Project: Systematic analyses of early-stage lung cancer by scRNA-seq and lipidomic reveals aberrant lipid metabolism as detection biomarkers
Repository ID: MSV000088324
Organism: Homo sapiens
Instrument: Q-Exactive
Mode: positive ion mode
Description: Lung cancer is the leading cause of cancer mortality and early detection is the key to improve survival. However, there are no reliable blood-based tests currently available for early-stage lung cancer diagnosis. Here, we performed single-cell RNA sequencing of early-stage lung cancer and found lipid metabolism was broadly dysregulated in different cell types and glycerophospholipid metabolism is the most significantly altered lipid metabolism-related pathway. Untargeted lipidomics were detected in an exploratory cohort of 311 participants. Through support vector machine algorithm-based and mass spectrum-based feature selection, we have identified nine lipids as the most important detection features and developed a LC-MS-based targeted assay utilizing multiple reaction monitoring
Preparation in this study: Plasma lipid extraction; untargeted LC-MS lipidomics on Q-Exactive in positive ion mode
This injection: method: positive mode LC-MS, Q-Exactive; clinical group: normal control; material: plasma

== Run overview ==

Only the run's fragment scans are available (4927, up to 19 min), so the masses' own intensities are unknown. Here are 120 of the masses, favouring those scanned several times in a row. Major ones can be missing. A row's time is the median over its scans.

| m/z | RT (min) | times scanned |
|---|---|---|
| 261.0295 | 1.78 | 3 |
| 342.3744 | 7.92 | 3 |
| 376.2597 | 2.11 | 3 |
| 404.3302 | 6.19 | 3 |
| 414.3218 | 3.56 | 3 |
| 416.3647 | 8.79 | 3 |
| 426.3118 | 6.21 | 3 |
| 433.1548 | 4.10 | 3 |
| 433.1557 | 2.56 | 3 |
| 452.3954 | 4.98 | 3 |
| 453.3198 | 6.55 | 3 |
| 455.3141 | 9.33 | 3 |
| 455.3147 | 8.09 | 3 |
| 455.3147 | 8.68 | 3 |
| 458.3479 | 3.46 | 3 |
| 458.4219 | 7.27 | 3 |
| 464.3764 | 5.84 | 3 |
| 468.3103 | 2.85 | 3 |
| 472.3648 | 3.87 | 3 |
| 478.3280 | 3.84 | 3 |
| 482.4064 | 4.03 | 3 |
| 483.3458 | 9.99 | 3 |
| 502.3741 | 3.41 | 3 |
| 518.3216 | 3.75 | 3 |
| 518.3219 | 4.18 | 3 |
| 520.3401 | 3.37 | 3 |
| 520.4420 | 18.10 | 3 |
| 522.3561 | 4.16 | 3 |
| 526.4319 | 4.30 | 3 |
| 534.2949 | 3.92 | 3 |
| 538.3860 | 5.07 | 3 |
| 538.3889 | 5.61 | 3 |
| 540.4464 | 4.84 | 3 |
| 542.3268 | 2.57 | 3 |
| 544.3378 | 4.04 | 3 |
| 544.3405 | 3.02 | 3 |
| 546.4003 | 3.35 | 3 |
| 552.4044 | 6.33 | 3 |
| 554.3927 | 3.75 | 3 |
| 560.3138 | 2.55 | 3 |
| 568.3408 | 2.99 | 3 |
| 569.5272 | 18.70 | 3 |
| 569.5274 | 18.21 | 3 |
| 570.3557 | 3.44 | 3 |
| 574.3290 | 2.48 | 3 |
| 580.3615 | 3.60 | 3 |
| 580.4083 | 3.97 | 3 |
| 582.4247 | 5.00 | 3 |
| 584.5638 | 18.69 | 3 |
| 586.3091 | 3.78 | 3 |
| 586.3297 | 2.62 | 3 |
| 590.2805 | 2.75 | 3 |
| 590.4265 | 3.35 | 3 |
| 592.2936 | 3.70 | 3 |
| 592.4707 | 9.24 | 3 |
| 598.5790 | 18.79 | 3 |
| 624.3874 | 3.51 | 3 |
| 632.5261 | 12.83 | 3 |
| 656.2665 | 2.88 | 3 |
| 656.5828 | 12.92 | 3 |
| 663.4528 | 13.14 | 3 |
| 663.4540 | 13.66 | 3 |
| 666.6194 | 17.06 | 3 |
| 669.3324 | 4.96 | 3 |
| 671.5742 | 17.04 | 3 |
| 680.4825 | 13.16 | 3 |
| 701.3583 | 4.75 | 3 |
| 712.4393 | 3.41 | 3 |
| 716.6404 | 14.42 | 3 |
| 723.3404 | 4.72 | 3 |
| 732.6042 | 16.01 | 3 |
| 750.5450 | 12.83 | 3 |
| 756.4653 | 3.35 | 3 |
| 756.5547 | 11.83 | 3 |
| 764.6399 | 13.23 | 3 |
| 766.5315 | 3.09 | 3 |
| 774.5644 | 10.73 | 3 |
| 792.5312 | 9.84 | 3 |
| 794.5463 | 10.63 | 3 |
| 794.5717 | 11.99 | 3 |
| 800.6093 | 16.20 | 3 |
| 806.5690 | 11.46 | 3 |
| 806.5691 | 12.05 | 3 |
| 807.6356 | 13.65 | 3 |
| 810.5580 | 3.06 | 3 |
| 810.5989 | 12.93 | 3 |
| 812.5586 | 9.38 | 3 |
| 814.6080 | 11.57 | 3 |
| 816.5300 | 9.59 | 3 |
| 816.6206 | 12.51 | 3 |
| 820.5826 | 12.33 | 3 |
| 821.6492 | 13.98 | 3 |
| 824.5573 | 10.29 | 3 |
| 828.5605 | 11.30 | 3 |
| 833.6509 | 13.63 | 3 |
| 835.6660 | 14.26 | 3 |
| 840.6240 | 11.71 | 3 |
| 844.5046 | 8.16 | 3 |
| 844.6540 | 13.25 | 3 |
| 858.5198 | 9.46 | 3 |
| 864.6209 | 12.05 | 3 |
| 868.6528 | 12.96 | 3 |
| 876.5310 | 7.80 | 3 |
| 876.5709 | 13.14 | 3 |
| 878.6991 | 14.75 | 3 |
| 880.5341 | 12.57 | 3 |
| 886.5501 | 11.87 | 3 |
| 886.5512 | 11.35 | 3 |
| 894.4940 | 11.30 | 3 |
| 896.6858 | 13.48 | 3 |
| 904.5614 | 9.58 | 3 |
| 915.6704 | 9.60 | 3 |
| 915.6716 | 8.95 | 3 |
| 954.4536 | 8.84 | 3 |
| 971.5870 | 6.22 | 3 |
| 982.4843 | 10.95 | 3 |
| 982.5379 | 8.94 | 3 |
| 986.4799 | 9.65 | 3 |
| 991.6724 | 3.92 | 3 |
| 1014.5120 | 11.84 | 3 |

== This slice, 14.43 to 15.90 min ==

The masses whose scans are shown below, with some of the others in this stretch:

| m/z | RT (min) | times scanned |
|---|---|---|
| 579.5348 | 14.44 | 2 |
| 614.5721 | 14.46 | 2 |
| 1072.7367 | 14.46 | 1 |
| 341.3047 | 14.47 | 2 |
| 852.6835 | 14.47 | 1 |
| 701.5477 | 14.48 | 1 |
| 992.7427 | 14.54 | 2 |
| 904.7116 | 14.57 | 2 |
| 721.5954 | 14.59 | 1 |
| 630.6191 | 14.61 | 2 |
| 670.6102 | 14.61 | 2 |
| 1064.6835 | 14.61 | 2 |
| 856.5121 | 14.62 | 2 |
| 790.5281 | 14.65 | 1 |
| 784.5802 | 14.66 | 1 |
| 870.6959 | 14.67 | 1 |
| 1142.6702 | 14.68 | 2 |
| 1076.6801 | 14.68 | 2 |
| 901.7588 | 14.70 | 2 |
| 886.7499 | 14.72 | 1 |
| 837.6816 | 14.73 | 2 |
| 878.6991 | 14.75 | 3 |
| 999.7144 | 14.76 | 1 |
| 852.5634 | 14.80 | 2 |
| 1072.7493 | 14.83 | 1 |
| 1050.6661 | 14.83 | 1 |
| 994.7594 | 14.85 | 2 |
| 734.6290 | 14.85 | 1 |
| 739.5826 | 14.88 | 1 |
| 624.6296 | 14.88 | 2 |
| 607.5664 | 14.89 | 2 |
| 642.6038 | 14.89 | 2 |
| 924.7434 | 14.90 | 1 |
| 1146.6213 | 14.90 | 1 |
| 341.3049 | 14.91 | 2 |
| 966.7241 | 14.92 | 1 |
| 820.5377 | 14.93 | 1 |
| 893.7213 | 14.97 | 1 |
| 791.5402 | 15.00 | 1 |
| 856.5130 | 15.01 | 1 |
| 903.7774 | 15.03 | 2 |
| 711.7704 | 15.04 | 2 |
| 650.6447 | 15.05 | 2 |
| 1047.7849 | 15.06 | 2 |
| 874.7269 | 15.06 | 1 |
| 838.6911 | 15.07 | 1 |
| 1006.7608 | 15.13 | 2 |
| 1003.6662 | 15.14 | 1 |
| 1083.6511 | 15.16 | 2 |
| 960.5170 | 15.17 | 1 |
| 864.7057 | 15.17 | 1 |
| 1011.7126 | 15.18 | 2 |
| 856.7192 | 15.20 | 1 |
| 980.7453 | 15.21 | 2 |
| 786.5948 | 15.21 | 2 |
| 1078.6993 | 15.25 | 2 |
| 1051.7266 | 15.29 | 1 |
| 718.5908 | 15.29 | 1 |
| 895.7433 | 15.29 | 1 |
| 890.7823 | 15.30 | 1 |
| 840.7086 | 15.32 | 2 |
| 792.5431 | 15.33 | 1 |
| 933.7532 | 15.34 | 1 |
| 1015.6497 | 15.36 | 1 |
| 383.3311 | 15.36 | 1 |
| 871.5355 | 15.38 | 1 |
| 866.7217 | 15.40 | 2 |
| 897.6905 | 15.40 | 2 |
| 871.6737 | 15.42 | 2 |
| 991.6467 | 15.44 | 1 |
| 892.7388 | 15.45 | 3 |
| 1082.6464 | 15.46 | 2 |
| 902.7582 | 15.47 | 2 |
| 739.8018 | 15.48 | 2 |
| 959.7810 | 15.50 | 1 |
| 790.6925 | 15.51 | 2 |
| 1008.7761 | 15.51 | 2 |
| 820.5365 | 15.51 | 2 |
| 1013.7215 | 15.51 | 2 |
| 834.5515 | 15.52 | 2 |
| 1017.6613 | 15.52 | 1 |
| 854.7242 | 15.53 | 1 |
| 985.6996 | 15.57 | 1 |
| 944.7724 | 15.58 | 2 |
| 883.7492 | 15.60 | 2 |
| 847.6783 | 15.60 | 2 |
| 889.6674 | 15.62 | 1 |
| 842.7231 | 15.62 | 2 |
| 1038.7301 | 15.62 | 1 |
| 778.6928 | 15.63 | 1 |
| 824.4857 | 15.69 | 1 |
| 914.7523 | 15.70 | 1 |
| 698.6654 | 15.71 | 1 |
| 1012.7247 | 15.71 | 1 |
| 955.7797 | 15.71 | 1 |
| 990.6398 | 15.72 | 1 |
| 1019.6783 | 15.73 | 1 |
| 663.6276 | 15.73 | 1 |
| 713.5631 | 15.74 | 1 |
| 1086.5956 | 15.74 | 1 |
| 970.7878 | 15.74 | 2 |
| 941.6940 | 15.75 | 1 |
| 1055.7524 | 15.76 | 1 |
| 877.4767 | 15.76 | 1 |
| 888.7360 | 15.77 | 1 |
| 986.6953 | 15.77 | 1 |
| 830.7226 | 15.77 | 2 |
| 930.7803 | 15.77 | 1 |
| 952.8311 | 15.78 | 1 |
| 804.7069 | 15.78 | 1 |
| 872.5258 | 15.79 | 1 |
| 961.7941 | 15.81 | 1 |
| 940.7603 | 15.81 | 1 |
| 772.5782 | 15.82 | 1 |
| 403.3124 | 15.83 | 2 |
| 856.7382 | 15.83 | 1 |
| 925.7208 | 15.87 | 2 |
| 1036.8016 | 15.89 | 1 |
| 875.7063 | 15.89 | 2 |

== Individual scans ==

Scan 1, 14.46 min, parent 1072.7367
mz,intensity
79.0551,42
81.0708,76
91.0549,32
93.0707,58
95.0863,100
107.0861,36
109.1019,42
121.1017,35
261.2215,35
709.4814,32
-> Fragments with one fitting formula: 121.1017 C9H13+, 109.1019 C8H13+, 107.0861 C8H11+, 95.0863 C7H11+, 93.0707 C7H9+, 91.0549 C7H7+, 81.0708 C6H9+, 79.0551 C6H7+. Often a marker: 91.0549 (benzyl or tropylium); isomers are possible.

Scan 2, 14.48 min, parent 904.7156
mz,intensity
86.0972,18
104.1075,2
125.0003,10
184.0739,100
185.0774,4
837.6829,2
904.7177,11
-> C54H99NO7P+; most likely C54H98NO7P as [M+H]+. No structure assigned.
Assigned peaks: 904.7177 C54H99NO7P+ precursor; 184.0739 C5H15NO4P+; 125.0003 C2H6O4P+; 86.0972 C5H12N+

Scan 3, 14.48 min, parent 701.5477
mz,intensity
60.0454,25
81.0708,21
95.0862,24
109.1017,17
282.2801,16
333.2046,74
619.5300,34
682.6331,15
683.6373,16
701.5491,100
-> C45H74NaO4+; most likely C45H74O4 as [M+Na]+. No structure assigned. Another ion of the same compound would help confirm this.
Assigned peaks: 701.5491 C45H74NaO4+ precursor; 333.2046 C18H30NaO4+; 109.1017 C8H13+; 95.0862 C7H11+; 81.0708 C6H9+

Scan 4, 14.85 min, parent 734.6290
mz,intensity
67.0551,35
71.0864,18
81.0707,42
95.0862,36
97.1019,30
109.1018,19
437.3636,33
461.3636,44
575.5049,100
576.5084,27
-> triacylglycerol; TG 42:3; C45H80O6; [M+NH4]+.
Assigned peaks: 575.5049 C37H67O4+; 461.3636 C29H49O4+; 437.3636 C27H49O4+; 109.1018 C8H13+; 97.1019 C7H13+; 95.0862 C7H11+; 81.0707 C6H9+; 71.0864 C5H11+; 67.0551 C5H7+

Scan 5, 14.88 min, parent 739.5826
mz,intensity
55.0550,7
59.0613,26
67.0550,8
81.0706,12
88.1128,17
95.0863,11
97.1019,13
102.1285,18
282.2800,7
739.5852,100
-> Comes out with scan 4, and the two masses fit one molecule, C45H80O6, as [M+NH4]+ there and [M+Na]+ here. That would make the ion C45H80NaO6+.
Assigned peaks: 739.5852 C45H80NaO6+ precursor; 97.1019 C7H13+; 95.0863 C7H11+; 81.0706 C6H9+; 67.0550 C5H7+; 55.0550 C4H7+

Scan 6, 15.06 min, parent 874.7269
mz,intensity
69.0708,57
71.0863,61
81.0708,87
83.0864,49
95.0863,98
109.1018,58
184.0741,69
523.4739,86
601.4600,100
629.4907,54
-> PC 42:0, C50H100NO8P, [M+H]+; phosphatidylcholine by its class-specific fragments. Sum composition; the individual chains are not resolved.
Assigned peaks: 601.4600 C34H66O6P+; 523.4739 C33H63O4+; 184.0741 C5H15NO4P+; 109.1018 C8H13+; 95.0863 C7H11+; 83.0864 C6H11+; 81.0708 C6H9+; 71.0863 C5H11+; 69.0708 C5H9+

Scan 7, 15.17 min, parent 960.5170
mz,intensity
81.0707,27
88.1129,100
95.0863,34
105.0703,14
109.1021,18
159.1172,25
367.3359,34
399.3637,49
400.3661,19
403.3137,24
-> Fragments with one fitting formula: 109.1021 C8H13+, 105.0703 C8H9+, 95.0863 C7H11+, 88.1129 C5H14N+, 81.0707 C6H9+.

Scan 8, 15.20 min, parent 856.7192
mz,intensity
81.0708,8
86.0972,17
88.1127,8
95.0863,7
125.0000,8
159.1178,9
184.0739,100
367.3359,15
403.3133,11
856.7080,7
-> Level 3: PC O-42:2 | C50H98NO7P | [M+H]+. Only the total of carbons and double bonds is known.
Assigned peaks: 367.3359 C27H43+; 184.0739 C5H15NO4P+; 159.1178 C12H15+; 125.0000 C2H6O4P+; 95.0863 C7H11+; 88.1127 C5H14N+; 86.0972 C5H12N+; 81.0708 C6H9+

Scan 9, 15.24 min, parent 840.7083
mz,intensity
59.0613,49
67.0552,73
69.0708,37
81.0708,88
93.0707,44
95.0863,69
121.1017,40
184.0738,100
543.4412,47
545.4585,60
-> The ion is best explained as C53H94NO6+.
Assigned peaks: 545.4585 C35H61O4+; 543.4412 C35H59O4+; 121.1017 C9H13+; 95.0863 C7H11+; 93.0707 C7H9+; 81.0708 C6H9+; 69.0708 C5H9+; 67.0552 C5H7+

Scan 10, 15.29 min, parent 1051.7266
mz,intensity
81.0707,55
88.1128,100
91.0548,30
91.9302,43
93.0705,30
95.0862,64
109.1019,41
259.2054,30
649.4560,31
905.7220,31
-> Fragments with one fitting formula: 109.1019 C8H13+, 95.0862 C7H11+, 93.0705 C7H9+, 91.0548 C7H7+, 88.1128 C5H14N+, 81.0707 C6H9+. Often a marker: 91.0548 (benzyl or tropylium); isomers are possible.

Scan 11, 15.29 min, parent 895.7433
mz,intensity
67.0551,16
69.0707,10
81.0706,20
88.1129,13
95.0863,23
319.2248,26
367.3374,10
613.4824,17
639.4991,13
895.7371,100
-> Fragments with one fitting formula: 95.0863 C7H11+, 88.1129 C5H14N+, 81.0706 C6H9+, 69.0707 C5H9+, 67.0551 C5H7+.

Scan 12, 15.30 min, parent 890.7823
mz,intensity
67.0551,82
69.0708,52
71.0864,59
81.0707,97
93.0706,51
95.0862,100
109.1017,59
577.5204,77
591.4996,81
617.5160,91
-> The ion is C55H104NO7+. Likely class: Glycerolipids.
Assigned peaks: 617.5160 C39H69O5+; 591.4996 C37H67O5+; 577.5204 C37H69O4+; 109.1017 C8H13+; 95.0862 C7H11+; 93.0706 C7H9+; 81.0707 C6H9+; 71.0864 C5H11+; 69.0708 C5H9+; 67.0551 C5H7+

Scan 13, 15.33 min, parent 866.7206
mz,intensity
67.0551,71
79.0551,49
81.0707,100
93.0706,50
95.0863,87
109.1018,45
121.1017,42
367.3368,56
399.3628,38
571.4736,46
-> triacylglycerol; TG 52:7; C55H92O6; [M+NH4]+.
Assigned peaks: 571.4736 C37H63O4+; 399.3628 C28H47O+; 367.3368 C27H43+; 121.1017 C9H13+; 109.1018 C8H13+; 95.0863 C7H11+; 93.0706 C7H9+; 81.0707 C6H9+; 79.0551 C6H7+; 67.0551 C5H7+

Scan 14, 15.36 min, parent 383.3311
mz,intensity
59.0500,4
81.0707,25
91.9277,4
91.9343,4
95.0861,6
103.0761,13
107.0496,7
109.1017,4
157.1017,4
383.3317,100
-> The ion is C27H43O+. Likely class: Steroids and steroid derivatives.
Ranked candidates for C27H42O [M+H]+: 3,5-cholestadien-7-one, CC(C)CCCC(C)C1CCC2C3C(=O)C=C4C=CCCC4(C)C3CCC12C 0.20; CC(C)CCCC(C)C1CCC2C3=CC=C4CC(=O)CCC4(C)C3CCC21C 0.13; CC(C)CCCC(C)C1CCC2C3C(C=O)=C4C=CCCC4(C)C3CCC12C 0.06; CC(C)CCCC(C)C1CCC2C3CC(=O)C4=CC=CCC4(C)C3CCC12C 0.03; not listed 0.58
Assigned peaks: 383.3317 C27H43O+ precursor; 157.1017 C12H13+; 109.1017 C8H13+; 107.0496 C7H7O+; 95.0861 C7H11+; 81.0707 C6H9+; 59.0500 C3H7O+

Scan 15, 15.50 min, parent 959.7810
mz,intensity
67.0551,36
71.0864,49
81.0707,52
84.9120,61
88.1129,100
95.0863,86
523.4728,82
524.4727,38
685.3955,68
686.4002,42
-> The ion is C61H103N2O6+. Another ion of the same compound would help confirm this.
Assigned peaks: 95.0863 C7H11+; 88.1129 C5H14N+; 81.0707 C6H9+; 71.0864 C5H11+; 67.0551 C5H7+

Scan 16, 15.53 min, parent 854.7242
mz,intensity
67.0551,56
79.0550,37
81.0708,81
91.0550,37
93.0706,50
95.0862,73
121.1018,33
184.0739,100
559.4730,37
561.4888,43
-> Formula only (level 4): ion C54H96NO6+; adduct uncertain.
Assigned peaks: 561.4888 C36H65O4+; 559.4730 C36H63O4+; 121.1018 C9H13+; 95.0862 C7H11+; 93.0706 C7H9+; 91.0550 C7H7+; 81.0708 C6H9+; 79.0550 C6H7+; 67.0551 C5H7+

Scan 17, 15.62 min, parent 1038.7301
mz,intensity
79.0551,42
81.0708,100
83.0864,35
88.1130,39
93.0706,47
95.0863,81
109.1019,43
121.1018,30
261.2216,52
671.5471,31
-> Fragments with one fitting formula: 121.1018 C9H13+, 109.1019 C8H13+, 95.0863 C7H11+, 93.0706 C7H9+, 88.1130 C5H14N+, 83.0864 C6H11+, 81.0708 C6H9+, 79.0551 C6H7+.

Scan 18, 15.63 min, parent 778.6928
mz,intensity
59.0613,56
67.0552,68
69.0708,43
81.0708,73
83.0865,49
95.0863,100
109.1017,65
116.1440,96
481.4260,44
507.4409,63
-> The ion is C48H92NO6+. Likely class: Glycerolipids.
Assigned peaks: 507.4409 C32H59O4+; 481.4260 C30H57O4+; 109.1017 C8H13+; 95.0863 C7H11+; 83.0865 C6H11+; 81.0708 C6H9+; 69.0708 C5H9+; 67.0552 C5H7+

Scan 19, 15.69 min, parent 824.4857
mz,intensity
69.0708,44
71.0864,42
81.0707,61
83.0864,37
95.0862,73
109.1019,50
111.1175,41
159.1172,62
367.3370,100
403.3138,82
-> Fragments with one fitting formula: 111.1175 C8H15+, 109.1019 C8H13+, 95.0862 C7H11+, 83.0864 C6H11+, 81.0707 C6H9+, 71.0864 C5H11+, 69.0708 C5H9+.

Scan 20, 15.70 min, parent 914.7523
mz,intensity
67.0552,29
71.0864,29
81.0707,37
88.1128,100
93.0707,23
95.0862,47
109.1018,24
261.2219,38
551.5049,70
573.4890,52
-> Fragments with one fitting formula: 109.1018 C8H13+, 95.0862 C7H11+, 93.0707 C7H9+, 88.1128 C5H14N+, 81.0707 C6H9+, 71.0864 C5H11+, 67.0552 C5H7+.

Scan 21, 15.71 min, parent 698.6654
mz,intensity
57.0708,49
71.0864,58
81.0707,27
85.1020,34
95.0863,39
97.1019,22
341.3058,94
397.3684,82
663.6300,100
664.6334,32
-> [M+NH4]+ of DG 18:0_22:0, C43H84O5 (rule-based lipid annotation). Branching and the place of the chain on the backbone are not determined.
Assigned peaks: 663.6300 C43H83O4+ (loss of H2O + NH3); 397.3684 C25H49O3+; 341.3058 C21H41O3+; 97.1019 C7H13+; 95.0863 C7H11+; 85.1020 C6H13+; 81.0707 C6H9+; 71.0864 C5H11+; 57.0708 C4H9+

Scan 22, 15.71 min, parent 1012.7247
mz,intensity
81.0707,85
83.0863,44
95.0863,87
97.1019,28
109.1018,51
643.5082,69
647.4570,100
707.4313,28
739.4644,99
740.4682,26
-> Fragments with one fitting formula: 109.1018 C8H13+, 97.1019 C7H13+, 95.0863 C7H11+, 83.0863 C6H11+, 81.0707 C6H9+.

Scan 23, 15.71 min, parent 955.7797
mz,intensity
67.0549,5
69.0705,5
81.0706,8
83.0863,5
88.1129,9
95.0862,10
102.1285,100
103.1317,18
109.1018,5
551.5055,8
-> Ion formula probably C61H104NaO6+. Another ion of the same compound would help confirm this. Some main peaks are unassigned, so the spectrum may be mixed.

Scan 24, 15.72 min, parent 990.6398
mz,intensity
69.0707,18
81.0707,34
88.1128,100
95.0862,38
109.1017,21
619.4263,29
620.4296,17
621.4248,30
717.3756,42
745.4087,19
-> Fragments with one fitting formula: 109.1017 C8H13+, 95.0862 C7H11+, 88.1128 C5H14N+, 81.0707 C6H9+, 69.0707 C5H9+.

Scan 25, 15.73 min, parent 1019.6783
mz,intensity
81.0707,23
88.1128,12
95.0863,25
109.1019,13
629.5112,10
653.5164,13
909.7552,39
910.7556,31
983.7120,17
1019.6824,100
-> Neutral losses: HCl to 983.7120. Fragments with one fitting formula: 109.1019 C8H13+, 95.0863 C7H11+, 88.1128 C5H14N+, 81.0707 C6H9+.

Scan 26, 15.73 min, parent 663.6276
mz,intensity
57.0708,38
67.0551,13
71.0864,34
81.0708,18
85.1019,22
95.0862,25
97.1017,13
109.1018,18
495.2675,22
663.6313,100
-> Elutes with scan 21, and together they fit one molecule, C43H84O5, as [M+NH4]+ there and [M+H-H2O]+ here. So this ion is probably C43H83O4+.
Assigned peaks: 663.6313 C43H83O4+ precursor; 109.1018 C8H13+; 97.1017 C7H13+; 95.0862 C7H11+; 85.1019 C6H13+; 81.0708 C6H9+; 71.0864 C5H11+; 67.0551 C5H7+; 57.0708 C4H9+

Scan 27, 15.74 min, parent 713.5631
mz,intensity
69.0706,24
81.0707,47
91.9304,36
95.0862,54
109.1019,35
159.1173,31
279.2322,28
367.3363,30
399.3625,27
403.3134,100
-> Fragments with one fitting formula: 109.1019 C8H13+, 95.0862 C7H11+, 81.0707 C6H9+, 69.0706 C5H9+.

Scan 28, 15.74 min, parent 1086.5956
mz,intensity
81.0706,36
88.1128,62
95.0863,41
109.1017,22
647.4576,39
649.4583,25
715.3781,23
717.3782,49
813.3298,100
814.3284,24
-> Fragments with one fitting formula: 109.1017 C8H13+, 95.0863 C7H11+, 88.1128 C5H14N+, 81.0706 C6H9+.

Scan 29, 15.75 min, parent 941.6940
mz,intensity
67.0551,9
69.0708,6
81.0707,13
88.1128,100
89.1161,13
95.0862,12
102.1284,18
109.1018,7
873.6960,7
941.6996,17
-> Ion formula probably C59H98KO6+. Another ion of the same compound would help confirm this. Some main peaks are unassigned, so the spectrum may be mixed.

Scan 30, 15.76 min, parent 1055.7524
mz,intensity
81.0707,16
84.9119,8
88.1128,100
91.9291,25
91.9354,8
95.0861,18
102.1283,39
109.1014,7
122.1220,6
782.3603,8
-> Fragments with one fitting formula: 109.1014 C8H13+, 102.1283 C6H16N+, 95.0861 C7H11+, 88.1128 C5H14N+, 81.0707 C6H9+.

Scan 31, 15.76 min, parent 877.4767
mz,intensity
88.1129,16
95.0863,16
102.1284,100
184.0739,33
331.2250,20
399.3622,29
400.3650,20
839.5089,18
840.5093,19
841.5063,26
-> Neutral losses: HCl to 841.5063. Fragments with one fitting formula: 102.1284 C6H16N+, 95.0863 C7H11+, 88.1129 C5H14N+.

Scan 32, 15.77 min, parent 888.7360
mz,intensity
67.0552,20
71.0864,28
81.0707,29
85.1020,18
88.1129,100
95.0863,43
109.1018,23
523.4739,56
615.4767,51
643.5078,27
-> Fragments with one fitting formula: 109.1018 C8H13+, 95.0863 C7H11+, 88.1129 C5H14N+, 85.1020 C6H13+, 81.0707 C6H9+, 71.0864 C5H11+, 67.0552 C5H7+.

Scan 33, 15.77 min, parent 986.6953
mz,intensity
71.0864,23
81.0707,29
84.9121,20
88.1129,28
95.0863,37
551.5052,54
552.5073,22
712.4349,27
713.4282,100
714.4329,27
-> Fragments with one fitting formula: 95.0863 C7H11+, 88.1129 C5H14N+, 81.0707 C6H9+, 71.0864 C5H11+.

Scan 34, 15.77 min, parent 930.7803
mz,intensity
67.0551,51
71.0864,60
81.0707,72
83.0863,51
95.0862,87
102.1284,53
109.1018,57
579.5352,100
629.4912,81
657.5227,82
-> Fragments with one fitting formula: 109.1018 C8H13+, 102.1284 C6H16N+, 95.0862 C7H11+, 83.0863 C6H11+, 81.0707 C6H9+, 71.0864 C5H11+, 67.0551 C5H7+.

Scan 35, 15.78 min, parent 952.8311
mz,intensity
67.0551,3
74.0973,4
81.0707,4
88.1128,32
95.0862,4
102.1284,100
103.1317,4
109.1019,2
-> Ion formula probably C61H110NO6+. Likely class: Glycerolipids. A better scan would help confirm this.
Assigned peaks: 81.0707 C6H9+

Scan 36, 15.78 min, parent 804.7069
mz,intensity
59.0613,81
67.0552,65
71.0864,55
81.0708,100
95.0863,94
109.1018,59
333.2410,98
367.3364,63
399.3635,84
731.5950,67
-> The ion is best explained as C50H94NO6+.
Assigned peaks: 399.3635 C28H47O+; 367.3364 C27H43+; 109.1018 C8H13+; 95.0863 C7H11+; 81.0708 C6H9+; 71.0864 C5H11+; 67.0552 C5H7+

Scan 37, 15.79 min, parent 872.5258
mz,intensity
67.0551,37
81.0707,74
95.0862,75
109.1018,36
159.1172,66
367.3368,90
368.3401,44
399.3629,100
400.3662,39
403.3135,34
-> Fragments with one fitting formula: 109.1018 C8H13+, 95.0862 C7H11+, 81.0707 C6H9+, 67.0551 C5H7+.

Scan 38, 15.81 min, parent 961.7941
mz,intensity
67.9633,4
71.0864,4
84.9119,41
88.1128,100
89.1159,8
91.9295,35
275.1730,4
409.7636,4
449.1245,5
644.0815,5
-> The ion is C61H105N2O6+. Another ion of the same compound would help confirm this.
Assigned peaks: 88.1128 C5H14N+

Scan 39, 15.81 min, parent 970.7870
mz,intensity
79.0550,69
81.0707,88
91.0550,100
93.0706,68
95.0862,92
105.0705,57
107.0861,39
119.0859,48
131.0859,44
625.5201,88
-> The ion is C63H104NO6+. Likely class: Glycerolipids.
Assigned peaks: 625.5201 C41H69O4+; 131.0859 C10H11+; 119.0859 C9H11+; 107.0861 C8H11+; 105.0705 C8H9+; 95.0862 C7H11+; 93.0706 C7H9+; 91.0550 C7H7+; 81.0707 C6H9+; 79.0550 C6H7+

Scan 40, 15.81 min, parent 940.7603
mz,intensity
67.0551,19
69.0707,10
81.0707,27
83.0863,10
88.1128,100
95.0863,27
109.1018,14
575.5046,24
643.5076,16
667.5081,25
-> Fragments with one fitting formula: 109.1018 C8H13+, 95.0863 C7H11+, 88.1128 C5H14N+, 83.0863 C6H11+, 81.0707 C6H9+, 69.0707 C5H9+, 67.0551 C5H7+.

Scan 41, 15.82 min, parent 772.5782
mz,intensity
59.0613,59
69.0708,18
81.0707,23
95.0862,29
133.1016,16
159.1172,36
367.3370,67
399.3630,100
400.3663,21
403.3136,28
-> Fragments with one fitting formula: 133.1016 C10H13+, 95.0862 C7H11+, 81.0707 C6H9+, 69.0708 C5H9+, 59.0613 C2H7N2+.

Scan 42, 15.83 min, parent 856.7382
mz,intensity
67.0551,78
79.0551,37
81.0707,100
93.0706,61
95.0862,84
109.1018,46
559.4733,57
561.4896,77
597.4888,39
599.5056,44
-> Lipid: TG 51:5 (C54H94O6, [M+NH4]+).
Assigned peaks: 599.5056 C39H67O4+; 597.4888 C39H65O4+; 561.4896 C36H65O4+; 559.4733 C36H63O4+; 109.1018 C8H13+; 95.0862 C7H11+; 93.0706 C7H9+; 81.0707 C6H9+; 79.0551 C6H7+; 67.0551 C5H7+

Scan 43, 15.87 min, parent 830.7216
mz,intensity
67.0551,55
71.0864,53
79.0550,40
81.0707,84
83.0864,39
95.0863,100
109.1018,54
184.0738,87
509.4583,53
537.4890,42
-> Formula only (level 4): ion C52H96NO6+; adduct uncertain.
Assigned peaks: 537.4890 C34H65O4+; 509.4583 C32H61O4+; 109.1018 C8H13+; 95.0863 C7H11+; 83.0864 C6H11+; 81.0707 C6H9+; 79.0550 C6H7+; 71.0864 C5H11+; 67.0551 C5H7+

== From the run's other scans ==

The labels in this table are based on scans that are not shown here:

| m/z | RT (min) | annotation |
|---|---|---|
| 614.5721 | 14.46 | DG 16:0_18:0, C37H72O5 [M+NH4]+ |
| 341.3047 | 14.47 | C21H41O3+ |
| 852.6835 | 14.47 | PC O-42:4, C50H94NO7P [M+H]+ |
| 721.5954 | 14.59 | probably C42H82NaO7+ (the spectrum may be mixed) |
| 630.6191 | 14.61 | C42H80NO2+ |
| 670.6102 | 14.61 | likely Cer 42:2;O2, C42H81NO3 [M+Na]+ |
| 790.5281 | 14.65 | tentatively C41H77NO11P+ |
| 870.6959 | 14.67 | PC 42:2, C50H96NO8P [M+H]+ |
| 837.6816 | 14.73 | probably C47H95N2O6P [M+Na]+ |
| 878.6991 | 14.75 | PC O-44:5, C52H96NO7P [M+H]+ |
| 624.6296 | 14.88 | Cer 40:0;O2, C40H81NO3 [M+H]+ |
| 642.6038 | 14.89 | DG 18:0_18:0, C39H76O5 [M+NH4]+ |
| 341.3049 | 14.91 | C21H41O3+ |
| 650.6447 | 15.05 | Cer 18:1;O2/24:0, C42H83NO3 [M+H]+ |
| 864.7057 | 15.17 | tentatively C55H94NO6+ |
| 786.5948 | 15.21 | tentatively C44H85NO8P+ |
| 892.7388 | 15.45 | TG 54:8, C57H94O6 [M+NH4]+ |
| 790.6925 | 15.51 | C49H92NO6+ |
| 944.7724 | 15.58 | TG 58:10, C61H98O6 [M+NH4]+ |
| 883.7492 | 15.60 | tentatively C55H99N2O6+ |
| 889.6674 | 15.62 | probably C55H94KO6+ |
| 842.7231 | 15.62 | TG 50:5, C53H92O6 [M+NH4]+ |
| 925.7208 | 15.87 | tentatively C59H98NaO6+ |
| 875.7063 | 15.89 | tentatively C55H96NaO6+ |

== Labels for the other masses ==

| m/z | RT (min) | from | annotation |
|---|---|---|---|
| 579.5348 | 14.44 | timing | probably [M+H-H2O]+ of the molecule that gives 614.5721 (DG 16:0_18:0) |
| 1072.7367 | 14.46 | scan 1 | unknown |
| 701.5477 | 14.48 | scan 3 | probably C45H74O4 [M+Na]+ |
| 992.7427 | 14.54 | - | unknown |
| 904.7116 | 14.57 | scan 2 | probably C54H98NO7P [M+H]+ |
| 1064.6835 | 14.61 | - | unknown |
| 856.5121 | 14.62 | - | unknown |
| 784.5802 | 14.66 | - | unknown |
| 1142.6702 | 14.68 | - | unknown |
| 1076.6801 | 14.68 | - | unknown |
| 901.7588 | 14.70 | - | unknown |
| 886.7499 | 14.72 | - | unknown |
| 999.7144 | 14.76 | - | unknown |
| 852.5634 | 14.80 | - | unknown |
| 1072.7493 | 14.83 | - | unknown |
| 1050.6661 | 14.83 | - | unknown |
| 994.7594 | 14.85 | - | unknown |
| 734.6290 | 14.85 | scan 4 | TG 42:3, C45H80O6 [M+NH4]+ |
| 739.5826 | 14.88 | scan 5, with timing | probably [M+Na]+ of the molecule that gives 734.6290 (TG 42:3) |
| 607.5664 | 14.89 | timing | probably [M+H-H2O]+ of the molecule that gives 642.6038 (DG 18:0_18:0) |
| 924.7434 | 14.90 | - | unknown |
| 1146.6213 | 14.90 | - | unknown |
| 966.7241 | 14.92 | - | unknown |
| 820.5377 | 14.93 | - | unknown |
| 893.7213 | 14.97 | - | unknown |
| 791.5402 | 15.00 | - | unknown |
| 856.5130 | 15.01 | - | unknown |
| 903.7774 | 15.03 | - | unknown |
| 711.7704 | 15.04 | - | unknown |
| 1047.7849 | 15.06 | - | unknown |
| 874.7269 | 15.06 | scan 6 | PC 42:0, C50H100NO8P [M+H]+ |
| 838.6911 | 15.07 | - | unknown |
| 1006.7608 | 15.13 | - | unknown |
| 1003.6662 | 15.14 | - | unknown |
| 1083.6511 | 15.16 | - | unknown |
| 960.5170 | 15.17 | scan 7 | unknown |
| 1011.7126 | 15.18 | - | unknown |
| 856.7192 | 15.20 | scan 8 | PC O-42:2, C50H98NO7P [M+H]+ |
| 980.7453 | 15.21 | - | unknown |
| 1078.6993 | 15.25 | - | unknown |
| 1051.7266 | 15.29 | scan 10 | unknown |
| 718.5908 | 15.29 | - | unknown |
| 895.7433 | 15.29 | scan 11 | unknown |
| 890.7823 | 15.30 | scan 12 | C55H104NO7+ |
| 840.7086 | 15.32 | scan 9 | C53H94NO6+ |
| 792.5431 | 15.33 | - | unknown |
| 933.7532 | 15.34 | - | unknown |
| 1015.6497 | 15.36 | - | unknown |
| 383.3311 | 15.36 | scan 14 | C27H43O+ |
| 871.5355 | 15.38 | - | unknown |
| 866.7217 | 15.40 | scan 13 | TG 52:7, C55H92O6 [M+NH4]+ |
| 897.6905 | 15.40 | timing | probably [M+Na]+ of the molecule that gives 892.7388 (TG 54:8) |
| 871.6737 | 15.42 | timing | probably [M+Na]+ of the molecule that gives 866.7217 (TG 52:7) |
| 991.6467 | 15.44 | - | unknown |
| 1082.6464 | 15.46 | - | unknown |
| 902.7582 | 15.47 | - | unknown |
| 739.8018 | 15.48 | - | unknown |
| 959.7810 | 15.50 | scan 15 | probably C61H103N2O6+ |
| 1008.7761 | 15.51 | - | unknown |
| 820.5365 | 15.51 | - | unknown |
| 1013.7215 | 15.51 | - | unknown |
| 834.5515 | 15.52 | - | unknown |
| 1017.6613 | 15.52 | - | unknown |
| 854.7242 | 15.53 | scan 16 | C54H96NO6+ |
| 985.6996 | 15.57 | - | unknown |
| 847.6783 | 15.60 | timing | probably [M+Na]+ of the molecule that gives 842.7231 (TG 50:5) |
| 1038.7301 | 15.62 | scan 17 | unknown |
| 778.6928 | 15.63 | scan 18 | C48H92NO6+ |
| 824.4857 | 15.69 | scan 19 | unknown |
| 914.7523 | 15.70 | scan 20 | unknown |
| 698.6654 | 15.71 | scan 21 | DG 18:0_22:0, C43H84O5 [M+NH4]+ |
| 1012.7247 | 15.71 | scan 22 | unknown |
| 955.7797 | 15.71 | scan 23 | tentatively C61H104NaO6+ (the spectrum may be mixed) |
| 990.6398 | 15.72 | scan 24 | unknown |
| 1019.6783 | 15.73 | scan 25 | unknown |
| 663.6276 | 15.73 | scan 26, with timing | probably [M+H-H2O]+ of the molecule that gives 698.6654 (DG 18:0_22:0) |
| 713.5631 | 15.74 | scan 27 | unknown |
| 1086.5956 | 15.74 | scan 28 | unknown |
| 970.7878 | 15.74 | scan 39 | C63H104NO6+ |
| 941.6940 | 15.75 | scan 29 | tentatively C59H98KO6+ (the spectrum may be mixed) |
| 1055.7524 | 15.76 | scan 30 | unknown |
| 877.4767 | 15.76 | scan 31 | unknown |
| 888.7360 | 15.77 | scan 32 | unknown |
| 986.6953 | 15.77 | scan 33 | unknown |
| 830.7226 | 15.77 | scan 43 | C52H96NO6+ |
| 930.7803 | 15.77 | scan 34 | unknown |
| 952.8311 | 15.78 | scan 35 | tentatively C61H110NO6+ |
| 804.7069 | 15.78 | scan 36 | C50H94NO6+ |
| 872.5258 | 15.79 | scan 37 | unknown |
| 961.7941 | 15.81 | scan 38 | probably C61H105N2O6+ |
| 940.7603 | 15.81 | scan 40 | unknown |
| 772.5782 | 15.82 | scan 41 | unknown |
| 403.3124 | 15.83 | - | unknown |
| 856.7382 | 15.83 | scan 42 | TG 51:5, C54H94O6 [M+NH4]+ |
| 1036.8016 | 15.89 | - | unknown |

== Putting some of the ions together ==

- At 14.46 min, 2 masses probably come from one molecule, DG 16:0_18:0 (C37H72O5): 614.5721 [M+NH4]+ and 579.5348 [M+H-H2O]+.
- At 14.85 min, 2 masses probably come from one molecule, TG 42:3 (C45H80O6): 734.6290 [M+NH4]+ and 739.5826 [M+Na]+.
- At 14.89 min, 2 masses probably come from one molecule, DG 18:0_18:0 (C39H76O5): 642.6038 [M+NH4]+ and 607.5664 [M+H-H2O]+.
- At 15.40 min, 2 masses probably come from one molecule, TG 52:7 (C55H92O6): 866.7217 [M+NH4]+ and 871.6737 [M+Na]+.
- At 15.45 min, 2 masses probably come from one molecule, TG 54:8 (C57H94O6): 892.7388 [M+NH4]+ and 897.6905 [M+Na]+.
- At 15.62 min, 2 masses probably come from one molecule, TG 50:5 (C53H92O6): 842.7231 [M+NH4]+ and 847.6783 [M+Na]+.
- At 15.71 min, 2 masses probably come from one molecule, DG 18:0_22:0 (C43H84O5): 698.6654 [M+NH4]+ and 663.6276 [M+H-H2O]+.